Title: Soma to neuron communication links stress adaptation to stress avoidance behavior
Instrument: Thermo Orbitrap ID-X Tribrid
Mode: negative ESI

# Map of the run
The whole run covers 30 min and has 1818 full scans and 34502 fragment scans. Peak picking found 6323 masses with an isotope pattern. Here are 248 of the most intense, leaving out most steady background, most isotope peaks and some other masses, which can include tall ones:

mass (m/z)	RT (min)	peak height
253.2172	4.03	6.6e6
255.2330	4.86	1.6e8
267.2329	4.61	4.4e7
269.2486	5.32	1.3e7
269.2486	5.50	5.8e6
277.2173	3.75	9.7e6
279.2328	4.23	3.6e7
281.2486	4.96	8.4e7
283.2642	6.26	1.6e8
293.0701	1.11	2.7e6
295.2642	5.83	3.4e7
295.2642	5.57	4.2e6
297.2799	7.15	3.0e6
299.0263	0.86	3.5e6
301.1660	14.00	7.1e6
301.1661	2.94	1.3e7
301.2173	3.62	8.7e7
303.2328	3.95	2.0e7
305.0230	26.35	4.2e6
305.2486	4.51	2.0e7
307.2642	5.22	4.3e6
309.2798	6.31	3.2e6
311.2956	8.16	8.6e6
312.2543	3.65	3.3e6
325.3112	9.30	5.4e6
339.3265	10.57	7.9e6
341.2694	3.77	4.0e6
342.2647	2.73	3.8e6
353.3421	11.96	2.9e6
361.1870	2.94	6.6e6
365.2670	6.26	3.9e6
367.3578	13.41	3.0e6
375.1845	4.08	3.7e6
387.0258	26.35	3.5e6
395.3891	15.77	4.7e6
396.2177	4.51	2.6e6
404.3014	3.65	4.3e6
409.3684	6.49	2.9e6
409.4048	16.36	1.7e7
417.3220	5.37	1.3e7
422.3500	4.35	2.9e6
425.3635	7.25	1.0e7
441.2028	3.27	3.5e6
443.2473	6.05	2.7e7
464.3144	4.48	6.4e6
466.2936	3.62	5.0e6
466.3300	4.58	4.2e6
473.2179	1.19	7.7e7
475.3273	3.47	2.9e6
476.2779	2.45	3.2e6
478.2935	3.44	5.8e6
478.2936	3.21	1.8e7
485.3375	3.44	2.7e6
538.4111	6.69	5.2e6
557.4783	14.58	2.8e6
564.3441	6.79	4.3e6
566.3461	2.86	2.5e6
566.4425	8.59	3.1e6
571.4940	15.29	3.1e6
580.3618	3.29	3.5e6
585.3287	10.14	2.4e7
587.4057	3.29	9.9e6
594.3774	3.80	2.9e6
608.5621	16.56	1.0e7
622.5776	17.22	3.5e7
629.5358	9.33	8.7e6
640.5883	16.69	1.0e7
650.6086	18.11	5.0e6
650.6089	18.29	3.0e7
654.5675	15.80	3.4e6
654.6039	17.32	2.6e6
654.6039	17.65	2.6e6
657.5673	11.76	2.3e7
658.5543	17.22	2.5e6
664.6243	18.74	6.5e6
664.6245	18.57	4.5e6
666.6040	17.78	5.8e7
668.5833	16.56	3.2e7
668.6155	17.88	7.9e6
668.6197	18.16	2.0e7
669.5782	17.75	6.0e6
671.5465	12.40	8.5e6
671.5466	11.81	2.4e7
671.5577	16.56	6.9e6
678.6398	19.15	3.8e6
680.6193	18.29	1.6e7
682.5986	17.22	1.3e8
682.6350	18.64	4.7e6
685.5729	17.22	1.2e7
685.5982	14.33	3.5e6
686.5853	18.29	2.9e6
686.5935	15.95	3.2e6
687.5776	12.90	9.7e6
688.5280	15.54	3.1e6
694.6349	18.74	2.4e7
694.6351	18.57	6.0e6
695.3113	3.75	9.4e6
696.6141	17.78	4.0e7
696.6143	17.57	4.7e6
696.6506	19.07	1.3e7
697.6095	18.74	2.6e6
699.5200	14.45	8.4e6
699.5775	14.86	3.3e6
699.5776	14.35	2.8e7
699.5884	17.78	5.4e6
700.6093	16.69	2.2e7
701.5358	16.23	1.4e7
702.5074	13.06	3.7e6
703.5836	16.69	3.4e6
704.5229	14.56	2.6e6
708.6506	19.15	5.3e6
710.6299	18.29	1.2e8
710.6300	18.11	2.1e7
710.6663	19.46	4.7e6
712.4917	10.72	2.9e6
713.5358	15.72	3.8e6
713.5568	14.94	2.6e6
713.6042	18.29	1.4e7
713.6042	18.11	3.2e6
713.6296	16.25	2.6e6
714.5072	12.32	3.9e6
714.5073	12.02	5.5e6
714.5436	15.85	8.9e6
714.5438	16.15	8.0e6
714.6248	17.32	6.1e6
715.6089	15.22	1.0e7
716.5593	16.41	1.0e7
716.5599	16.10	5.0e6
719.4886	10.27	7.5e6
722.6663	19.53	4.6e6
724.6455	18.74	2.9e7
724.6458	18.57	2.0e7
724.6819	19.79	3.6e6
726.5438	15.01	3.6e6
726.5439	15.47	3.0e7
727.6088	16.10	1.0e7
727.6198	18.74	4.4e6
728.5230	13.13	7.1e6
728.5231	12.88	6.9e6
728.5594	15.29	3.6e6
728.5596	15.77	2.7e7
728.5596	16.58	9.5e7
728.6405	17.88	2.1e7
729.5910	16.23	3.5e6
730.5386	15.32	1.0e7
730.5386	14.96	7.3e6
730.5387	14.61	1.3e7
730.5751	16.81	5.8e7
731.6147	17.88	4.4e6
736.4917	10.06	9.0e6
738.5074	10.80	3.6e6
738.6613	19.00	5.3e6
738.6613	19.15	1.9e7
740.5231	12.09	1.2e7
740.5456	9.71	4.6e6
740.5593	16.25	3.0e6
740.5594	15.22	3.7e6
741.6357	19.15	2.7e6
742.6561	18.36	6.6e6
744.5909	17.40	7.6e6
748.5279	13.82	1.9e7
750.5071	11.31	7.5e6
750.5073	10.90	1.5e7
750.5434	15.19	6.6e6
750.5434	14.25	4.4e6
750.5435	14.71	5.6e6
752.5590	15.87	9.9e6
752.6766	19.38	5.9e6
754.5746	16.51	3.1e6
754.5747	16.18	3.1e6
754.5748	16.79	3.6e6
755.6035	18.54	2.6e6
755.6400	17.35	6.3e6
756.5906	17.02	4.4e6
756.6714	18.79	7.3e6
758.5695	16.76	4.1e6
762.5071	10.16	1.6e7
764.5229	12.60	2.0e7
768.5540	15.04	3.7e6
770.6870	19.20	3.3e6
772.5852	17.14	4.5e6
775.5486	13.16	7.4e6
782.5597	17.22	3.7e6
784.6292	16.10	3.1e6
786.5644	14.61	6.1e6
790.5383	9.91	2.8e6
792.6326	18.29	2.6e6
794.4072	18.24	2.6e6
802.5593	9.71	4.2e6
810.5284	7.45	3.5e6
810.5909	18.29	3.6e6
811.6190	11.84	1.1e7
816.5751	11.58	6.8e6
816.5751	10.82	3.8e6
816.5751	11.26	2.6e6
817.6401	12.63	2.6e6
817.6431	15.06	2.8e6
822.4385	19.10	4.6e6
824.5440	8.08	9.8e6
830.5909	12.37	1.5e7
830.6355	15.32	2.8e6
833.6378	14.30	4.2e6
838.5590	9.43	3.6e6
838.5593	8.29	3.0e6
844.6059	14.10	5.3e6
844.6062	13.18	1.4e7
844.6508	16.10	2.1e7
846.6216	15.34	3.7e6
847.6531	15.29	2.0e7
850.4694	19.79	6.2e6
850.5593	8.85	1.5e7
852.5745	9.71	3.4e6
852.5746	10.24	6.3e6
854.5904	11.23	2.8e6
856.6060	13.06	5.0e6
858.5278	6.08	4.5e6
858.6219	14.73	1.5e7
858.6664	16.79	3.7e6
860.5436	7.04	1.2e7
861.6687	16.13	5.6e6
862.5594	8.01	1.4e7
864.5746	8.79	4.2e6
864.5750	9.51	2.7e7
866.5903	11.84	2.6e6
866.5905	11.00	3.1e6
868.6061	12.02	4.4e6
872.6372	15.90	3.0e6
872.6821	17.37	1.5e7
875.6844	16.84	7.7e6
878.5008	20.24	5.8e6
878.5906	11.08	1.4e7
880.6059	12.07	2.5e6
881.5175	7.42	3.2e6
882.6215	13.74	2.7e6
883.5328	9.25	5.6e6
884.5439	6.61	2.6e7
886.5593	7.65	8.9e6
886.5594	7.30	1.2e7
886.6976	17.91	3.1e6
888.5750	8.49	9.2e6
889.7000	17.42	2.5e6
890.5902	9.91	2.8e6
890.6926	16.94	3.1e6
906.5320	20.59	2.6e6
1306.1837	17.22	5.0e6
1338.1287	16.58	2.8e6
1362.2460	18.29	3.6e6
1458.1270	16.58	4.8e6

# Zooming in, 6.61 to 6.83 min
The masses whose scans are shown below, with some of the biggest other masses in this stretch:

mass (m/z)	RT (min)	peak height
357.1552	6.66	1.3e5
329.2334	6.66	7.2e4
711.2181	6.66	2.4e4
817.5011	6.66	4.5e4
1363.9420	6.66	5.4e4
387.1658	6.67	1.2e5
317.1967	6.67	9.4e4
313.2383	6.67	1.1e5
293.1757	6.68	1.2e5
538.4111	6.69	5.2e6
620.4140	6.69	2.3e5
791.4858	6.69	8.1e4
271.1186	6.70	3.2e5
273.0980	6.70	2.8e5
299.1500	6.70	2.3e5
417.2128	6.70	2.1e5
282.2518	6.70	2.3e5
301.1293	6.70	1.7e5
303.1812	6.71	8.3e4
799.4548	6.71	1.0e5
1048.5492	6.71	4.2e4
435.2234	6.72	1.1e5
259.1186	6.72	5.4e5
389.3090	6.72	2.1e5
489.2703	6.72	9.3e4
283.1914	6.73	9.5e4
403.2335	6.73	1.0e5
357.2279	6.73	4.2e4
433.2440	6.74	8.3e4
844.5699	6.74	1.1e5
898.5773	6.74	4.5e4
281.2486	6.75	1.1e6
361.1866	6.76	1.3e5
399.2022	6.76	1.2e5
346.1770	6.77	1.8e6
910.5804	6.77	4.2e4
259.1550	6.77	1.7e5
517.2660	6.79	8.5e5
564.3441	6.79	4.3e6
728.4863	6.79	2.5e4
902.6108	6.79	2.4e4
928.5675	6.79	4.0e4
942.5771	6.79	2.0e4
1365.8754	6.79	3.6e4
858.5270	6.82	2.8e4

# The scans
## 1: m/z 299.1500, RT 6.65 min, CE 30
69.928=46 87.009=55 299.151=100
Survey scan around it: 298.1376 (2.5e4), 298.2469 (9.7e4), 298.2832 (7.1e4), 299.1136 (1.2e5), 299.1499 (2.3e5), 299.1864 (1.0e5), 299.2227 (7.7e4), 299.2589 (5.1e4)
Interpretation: Best ion formula, uncertain: C15H23O6-. This scan alone may not settle the call. The spectrum may be mixed.
Assigned peaks: 87.009 C3H3O3-; 299.151 precursor

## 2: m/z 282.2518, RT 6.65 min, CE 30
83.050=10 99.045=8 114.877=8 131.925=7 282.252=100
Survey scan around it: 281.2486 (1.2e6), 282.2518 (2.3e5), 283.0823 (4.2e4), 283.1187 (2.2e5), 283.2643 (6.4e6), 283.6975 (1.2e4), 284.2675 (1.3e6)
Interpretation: The ion is C18H33O2-. The selected precursor is its M+1 isotope peak.

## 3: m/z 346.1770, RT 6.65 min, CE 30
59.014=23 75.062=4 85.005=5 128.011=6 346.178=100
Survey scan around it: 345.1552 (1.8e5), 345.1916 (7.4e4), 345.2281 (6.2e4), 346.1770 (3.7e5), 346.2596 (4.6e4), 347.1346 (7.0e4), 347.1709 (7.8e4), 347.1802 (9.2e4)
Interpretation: Best ion formula, uncertain: C18H24N3O4-.
Assigned peaks: 59.014 C2H3O2-; 85.005 C2HN2O2-; 128.011 C3H2N3O3-; 346.178 precursor
Structure candidates for C18H25N3O4 [M-H]-, most likely first: CC(C)(C)c1cc(Cn2c(=O)[nH]c(=O)[nH]c2=O)cc(C(C)(C)C)c1O, p=0.28; CC(C)(C)C(c1ccc(O)cc1)(n1c(=O)[nH]c(=O)[nH]c1=O)C(C)(C)C, p=0.05; CC(C)(C)c1cc(C(O)n2c(=O)[nH]c(=O)[nH]c2=O)cc(C(C)(C)C)c1, p=0.03; other, p=0.64

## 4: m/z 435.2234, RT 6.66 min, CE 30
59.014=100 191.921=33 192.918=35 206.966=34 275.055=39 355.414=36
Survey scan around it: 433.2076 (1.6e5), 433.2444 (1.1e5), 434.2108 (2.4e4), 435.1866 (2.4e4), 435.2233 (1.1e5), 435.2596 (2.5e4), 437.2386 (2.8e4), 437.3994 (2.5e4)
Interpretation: The ion is C20H35O10-. This scan alone may not settle the call. Much of the strong signal is not assigned to this ion.

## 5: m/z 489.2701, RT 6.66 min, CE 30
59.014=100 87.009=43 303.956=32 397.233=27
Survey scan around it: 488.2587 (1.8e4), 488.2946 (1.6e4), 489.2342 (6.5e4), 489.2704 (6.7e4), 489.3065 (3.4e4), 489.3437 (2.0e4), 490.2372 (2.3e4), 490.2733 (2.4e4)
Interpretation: Best ion formula, uncertain: C24H41O10-. Another ion of the same compound would help confirm this. The spectrum may be mixed.
Assigned peaks: 59.014 C2H3O2-; 87.009 C3H3O3-

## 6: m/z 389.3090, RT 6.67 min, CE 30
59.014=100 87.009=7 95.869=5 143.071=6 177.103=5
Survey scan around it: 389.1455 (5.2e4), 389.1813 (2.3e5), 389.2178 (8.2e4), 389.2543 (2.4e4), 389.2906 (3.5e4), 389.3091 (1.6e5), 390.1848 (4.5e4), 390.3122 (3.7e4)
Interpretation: Formula candidates: C22H45O3S-, score 0.72. Top candidate: [M-H]- of C22H46O3S. Under C22H45O3S-: fragment formulas: 143.071 C7H11O3-, 87.009 C3H3O3-, 59.014 C2H3O2-. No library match. The spectrum may be mixed.

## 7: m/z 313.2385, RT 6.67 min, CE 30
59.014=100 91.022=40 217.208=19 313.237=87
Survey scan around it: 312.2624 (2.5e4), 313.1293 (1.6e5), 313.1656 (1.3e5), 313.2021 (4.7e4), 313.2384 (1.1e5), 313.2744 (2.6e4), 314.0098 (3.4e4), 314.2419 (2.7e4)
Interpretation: Best ion formula, uncertain: C18H33O4-. The spectrum may be mixed.
Assigned peaks: 59.014 C2H3O2-; 313.237 precursor

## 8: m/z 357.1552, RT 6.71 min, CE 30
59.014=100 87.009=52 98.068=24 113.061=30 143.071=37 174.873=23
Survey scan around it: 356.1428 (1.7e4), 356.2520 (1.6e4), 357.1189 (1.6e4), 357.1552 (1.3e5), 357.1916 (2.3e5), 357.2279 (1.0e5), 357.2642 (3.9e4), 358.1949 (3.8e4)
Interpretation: The ion is C17H25O8-.
Assigned peaks: 59.014 C2H3O2-; 87.009 C3H3O3-; 113.061 C6H9O2-; 143.071 C7H11O3-

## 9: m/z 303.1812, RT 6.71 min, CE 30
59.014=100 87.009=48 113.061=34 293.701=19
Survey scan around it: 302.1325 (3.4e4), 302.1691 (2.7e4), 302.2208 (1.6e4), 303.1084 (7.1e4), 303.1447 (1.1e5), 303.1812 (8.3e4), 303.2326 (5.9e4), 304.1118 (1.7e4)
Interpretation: The ion is C15H27O6-.
Assigned peaks: 59.014 C2H3O2-; 87.009 C3H3O3-; 113.061 C6H9O2-

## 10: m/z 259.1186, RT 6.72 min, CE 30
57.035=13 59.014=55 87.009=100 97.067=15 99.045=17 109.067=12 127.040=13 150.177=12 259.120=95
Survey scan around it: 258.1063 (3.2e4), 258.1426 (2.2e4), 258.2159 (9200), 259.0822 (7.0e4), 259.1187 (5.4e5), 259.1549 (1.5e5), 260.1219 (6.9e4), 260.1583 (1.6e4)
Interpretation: The ion is C12H19O6-.
Assigned peaks: 57.035 C3H5O-; 59.014 C2H3O2-; 87.009 C3H3O3-; 97.067 C6H9O-; 99.045 C5H7O2-; 127.040 C6H7O3-; 259.120 precursor

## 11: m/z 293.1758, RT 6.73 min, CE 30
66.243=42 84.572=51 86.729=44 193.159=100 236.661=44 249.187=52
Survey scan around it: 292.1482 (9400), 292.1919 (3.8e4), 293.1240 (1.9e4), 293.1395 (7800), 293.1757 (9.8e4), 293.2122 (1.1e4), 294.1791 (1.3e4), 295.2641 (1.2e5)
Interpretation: The ion is C17H25O4-. This scan alone may not settle the call. Much of the strong signal is not assigned to this ion.

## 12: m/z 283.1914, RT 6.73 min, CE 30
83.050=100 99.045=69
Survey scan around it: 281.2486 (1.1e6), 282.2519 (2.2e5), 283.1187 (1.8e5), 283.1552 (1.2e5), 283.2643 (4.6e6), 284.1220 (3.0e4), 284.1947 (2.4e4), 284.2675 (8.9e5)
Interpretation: The ion is C16H27O4-.
Assigned peaks: 83.050 C5H7O-; 99.045 C5H7O2-

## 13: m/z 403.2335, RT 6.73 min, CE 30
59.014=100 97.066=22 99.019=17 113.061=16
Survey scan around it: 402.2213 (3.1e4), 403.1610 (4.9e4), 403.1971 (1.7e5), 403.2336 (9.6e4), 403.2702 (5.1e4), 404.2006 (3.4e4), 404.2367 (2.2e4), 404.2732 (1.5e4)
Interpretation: The ion is C20H35O8-.
Assigned peaks: 59.014 C2H3O2-; 97.066 C6H9O-; 113.061 C6H9O2-

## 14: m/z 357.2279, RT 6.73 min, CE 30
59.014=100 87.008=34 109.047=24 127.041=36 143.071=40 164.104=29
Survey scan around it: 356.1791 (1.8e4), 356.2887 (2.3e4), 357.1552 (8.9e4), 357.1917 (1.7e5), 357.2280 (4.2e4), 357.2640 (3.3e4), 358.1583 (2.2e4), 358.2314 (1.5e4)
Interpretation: The ion is C19H33O6-. This scan alone may not settle the call. The spectrum may be mixed.
Assigned peaks: 59.014 C2H3O2-; 87.008 C3H3O3-; 127.041 C6H7O3-; 143.071 C7H11O3-

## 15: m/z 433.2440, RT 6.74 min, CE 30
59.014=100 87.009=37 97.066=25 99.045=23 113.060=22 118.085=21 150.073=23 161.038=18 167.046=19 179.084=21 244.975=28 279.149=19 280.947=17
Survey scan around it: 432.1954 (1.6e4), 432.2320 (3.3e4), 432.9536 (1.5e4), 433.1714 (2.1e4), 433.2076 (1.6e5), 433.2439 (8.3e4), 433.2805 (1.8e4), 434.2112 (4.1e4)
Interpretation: Best ion formula, uncertain: C21H37O9-. This scan alone may not settle the call. The spectrum may be mixed.

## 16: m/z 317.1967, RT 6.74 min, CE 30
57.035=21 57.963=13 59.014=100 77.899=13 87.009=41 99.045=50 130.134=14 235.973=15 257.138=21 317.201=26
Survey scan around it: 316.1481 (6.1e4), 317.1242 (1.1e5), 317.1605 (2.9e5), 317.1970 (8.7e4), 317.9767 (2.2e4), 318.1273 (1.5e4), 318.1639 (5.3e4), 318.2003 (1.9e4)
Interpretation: The ion is C16H29O6-.
Assigned peaks: 57.035 C3H5O-; 59.014 C2H3O2-; 87.009 C3H3O3-; 99.045 C5H7O2-; 317.201 precursor

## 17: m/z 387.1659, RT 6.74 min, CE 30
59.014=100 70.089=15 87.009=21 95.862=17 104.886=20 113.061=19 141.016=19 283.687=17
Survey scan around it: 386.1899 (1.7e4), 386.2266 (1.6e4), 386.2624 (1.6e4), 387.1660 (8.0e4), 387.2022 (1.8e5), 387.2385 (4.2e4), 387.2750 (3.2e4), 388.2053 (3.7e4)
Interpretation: The ion is C18H27O9-. This scan alone may not settle the call. The spectrum may be mixed.
Assigned peaks: 59.014 C2H3O2-; 87.009 C3H3O3-; 113.061 C6H9O2-

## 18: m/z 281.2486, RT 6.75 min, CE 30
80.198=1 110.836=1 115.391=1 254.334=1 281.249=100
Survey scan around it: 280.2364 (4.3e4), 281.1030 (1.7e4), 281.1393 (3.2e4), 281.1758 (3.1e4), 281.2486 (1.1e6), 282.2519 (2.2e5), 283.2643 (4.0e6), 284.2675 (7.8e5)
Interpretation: The ion is C18H33O2-. This scan alone may not settle the call.

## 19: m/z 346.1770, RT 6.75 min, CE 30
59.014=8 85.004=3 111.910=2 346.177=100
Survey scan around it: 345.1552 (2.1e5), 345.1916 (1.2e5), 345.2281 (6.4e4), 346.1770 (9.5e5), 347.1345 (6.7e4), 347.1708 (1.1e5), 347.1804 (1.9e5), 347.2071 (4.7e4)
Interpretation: Best ion formula, uncertain: C18H24N3O4-.
Assigned peaks: 59.014 C2H3O2-; 85.004 C2HN2O2-; 346.177 precursor

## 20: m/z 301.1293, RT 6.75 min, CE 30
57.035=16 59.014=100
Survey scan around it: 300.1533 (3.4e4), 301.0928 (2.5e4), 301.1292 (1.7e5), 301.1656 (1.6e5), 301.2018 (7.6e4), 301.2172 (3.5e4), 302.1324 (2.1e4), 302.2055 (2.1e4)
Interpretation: The ion is C14H21O7-.
Assigned peaks: 57.035 C3H5O-; 59.014 C2H3O2-

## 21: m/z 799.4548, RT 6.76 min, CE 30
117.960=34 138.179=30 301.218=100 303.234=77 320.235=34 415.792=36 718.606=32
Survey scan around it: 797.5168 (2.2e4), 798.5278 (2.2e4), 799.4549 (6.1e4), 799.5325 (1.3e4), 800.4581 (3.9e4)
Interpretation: Best ion formula, uncertain: C45H68O10P-.

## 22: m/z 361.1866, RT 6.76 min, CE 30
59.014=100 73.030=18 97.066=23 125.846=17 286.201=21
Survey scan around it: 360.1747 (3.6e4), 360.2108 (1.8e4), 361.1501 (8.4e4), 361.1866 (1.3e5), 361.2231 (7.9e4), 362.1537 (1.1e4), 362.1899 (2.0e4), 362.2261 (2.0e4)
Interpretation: The ion is C17H29O8-.
Assigned peaks: 59.014 C2H3O2-; 73.030 C3H5O2-; 97.066 C6H9O-

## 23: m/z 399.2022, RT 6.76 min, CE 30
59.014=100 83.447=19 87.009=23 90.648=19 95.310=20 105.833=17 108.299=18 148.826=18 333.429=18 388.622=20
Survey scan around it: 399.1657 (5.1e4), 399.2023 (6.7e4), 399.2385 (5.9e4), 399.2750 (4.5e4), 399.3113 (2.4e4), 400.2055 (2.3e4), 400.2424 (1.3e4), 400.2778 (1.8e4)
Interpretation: The ion is C20H31O8-. Much of the strong signal is not assigned to this ion. The spectrum may be mixed.

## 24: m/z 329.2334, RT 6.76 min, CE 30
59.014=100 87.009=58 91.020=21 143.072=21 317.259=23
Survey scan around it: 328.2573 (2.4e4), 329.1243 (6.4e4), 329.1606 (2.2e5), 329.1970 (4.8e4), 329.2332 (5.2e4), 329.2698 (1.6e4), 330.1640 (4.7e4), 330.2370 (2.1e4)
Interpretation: Best ion formula, uncertain: C18H33O5-. The spectrum may be mixed.
Assigned peaks: 59.014 C2H3O2-; 87.009 C3H3O3-; 143.072 C7H11O3-

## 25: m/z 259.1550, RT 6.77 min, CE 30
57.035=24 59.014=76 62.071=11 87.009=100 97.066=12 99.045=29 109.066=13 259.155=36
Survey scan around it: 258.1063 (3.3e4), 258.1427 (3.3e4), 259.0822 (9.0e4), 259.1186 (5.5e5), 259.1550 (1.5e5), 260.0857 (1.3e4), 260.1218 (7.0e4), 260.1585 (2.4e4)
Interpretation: The ion is C13H23O5-.
Assigned peaks: 57.035 C3H5O-; 59.014 C2H3O2-; 87.009 C3H3O3-; 97.066 C6H9O-; 99.045 C5H7O2-; 109.066 C7H9O-; 259.155 precursor

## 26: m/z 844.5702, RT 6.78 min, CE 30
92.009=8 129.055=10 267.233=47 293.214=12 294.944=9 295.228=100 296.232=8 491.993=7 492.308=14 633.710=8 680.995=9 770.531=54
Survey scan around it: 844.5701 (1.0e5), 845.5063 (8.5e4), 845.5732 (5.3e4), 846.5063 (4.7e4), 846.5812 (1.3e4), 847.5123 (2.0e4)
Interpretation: Ion C45H83NO11P-, likely [M+CH3COO]- of C43H80NO9P; structure open.
Assigned peaks: 129.055 C6H9O3-; 267.233 C17H31O2-; 295.228 C18H31O3-

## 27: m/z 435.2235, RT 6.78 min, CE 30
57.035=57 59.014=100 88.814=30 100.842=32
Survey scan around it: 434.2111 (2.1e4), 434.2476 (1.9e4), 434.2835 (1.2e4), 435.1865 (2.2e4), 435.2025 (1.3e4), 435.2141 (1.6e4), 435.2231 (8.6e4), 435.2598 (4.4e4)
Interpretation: Best ion formula, uncertain: C20H35O10-. This scan alone may not settle the call. The spectrum may be mixed.
Assigned peaks: 57.035 C3H5O-; 59.014 C2H3O2-

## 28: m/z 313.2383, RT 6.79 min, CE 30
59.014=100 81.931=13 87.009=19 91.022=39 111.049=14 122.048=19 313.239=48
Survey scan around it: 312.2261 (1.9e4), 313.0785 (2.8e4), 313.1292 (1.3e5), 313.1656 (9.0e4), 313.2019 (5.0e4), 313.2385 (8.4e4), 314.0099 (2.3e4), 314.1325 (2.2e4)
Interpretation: The ion is C18H33O4-. This scan alone may not settle the call. The spectrum may be mixed.
Assigned peaks: 59.014 C2H3O2-; 87.009 C3H3O3-; 313.239 precursor

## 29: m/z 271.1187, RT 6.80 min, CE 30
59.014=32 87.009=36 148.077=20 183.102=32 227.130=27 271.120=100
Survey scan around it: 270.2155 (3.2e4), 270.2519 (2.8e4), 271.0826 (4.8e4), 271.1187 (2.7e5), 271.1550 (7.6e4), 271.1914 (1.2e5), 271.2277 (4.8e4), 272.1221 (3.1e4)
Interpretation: The ion is C13H19O6-.
Assigned peaks: 59.014 C2H3O2-; 87.009 C3H3O3-; 183.102 C10H15O3- (C3H4O3 lost); 271.120 precursor

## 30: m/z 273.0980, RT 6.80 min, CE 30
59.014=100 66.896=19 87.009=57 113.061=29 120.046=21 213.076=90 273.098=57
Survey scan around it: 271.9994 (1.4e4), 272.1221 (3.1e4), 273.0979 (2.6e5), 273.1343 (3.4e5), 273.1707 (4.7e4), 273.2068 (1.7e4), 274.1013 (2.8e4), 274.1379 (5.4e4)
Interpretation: The ion is C12H17O7-.
Assigned peaks: 59.014 C2H3O2-; 87.009 C3H3O3-; 113.061 C6H9O2-; 213.076 C10H13O5- (C2H4O2 lost); 273.098 precursor

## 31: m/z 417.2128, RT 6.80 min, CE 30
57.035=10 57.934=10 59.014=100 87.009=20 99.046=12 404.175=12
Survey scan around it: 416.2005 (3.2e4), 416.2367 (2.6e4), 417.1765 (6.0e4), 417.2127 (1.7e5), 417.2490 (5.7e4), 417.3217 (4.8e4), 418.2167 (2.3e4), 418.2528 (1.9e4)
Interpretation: The ion is C20H33O9-.
Assigned peaks: 57.035 C3H5O-; 59.014 C2H3O2-; 87.009 C3H3O3-; 99.046 C5H7O2-

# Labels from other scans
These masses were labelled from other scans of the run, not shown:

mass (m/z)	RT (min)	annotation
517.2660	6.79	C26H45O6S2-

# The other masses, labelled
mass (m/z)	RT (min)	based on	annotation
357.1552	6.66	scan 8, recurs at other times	C17H25O8- (perhaps background, or a peak's tail)
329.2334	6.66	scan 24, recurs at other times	tentatively C18H33O5- (the spectrum may be mixed) (perhaps background, or a peak's tail)
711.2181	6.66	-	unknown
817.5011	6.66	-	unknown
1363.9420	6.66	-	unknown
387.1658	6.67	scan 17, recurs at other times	probably C18H27O9- (the spectrum may be mixed) (perhaps background, or a peak's tail)
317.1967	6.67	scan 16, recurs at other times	C16H29O6- (perhaps background, or a peak's tail)
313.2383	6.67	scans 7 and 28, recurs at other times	tentatively C18H33O4- (the spectrum may be mixed) (perhaps background, or a peak's tail)
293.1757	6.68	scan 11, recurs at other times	probably C17H25O4- (the spectrum may be mixed) (perhaps background, or a peak's tail)
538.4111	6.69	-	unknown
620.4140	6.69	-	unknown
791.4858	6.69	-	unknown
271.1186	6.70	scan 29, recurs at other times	C13H19O6- (perhaps background, or a peak's tail)
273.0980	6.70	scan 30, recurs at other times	C12H17O7- (perhaps background, or a peak's tail)
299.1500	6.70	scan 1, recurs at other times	tentatively C15H23O6- (the spectrum may be mixed) (perhaps background, or a peak's tail)
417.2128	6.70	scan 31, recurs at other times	C20H33O9- (perhaps background, or a peak's tail)
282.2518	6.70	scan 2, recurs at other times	perhaps an isotope peak of C18H33O2- (perhaps background, or a peak's tail)
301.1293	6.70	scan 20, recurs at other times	C14H21O7- (perhaps background, or a peak's tail)
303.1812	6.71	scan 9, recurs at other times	C15H27O6- (perhaps background, or a peak's tail)
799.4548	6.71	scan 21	tentatively C45H68O10P-
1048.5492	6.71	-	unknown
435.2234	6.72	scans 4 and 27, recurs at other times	probably C20H35O10- (the spectrum may be mixed) (perhaps background, or a peak's tail)
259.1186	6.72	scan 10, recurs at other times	C12H19O6- (perhaps background, or a peak's tail)
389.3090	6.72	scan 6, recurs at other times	unknown (perhaps background, or a peak's tail)
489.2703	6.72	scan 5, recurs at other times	tentatively C24H41O10- (the spectrum may be mixed) (perhaps background, or a peak's tail)
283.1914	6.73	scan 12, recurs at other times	C16H27O4- (perhaps background, or a peak's tail)
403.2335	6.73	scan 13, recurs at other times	C20H35O8- (perhaps background, or a peak's tail)
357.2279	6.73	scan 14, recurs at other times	probably C19H33O6- (the spectrum may be mixed) (perhaps background, or a peak's tail)
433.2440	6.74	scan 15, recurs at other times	tentatively C21H37O9- (the spectrum may be mixed) (perhaps background, or a peak's tail)
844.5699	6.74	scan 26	probably C43H80NO9P [M+CH3COO]-
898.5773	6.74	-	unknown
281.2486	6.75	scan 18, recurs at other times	probably C18H33O2- (perhaps background, or a peak's tail)
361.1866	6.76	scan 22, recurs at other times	C17H29O8- (perhaps background, or a peak's tail)
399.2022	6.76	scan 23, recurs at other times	probably C20H31O8- (the spectrum may be mixed) (perhaps background, or a peak's tail)
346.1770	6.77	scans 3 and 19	tentatively C18H24N3O4-
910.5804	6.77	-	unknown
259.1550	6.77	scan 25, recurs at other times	C13H23O5- (perhaps background, or a peak's tail)
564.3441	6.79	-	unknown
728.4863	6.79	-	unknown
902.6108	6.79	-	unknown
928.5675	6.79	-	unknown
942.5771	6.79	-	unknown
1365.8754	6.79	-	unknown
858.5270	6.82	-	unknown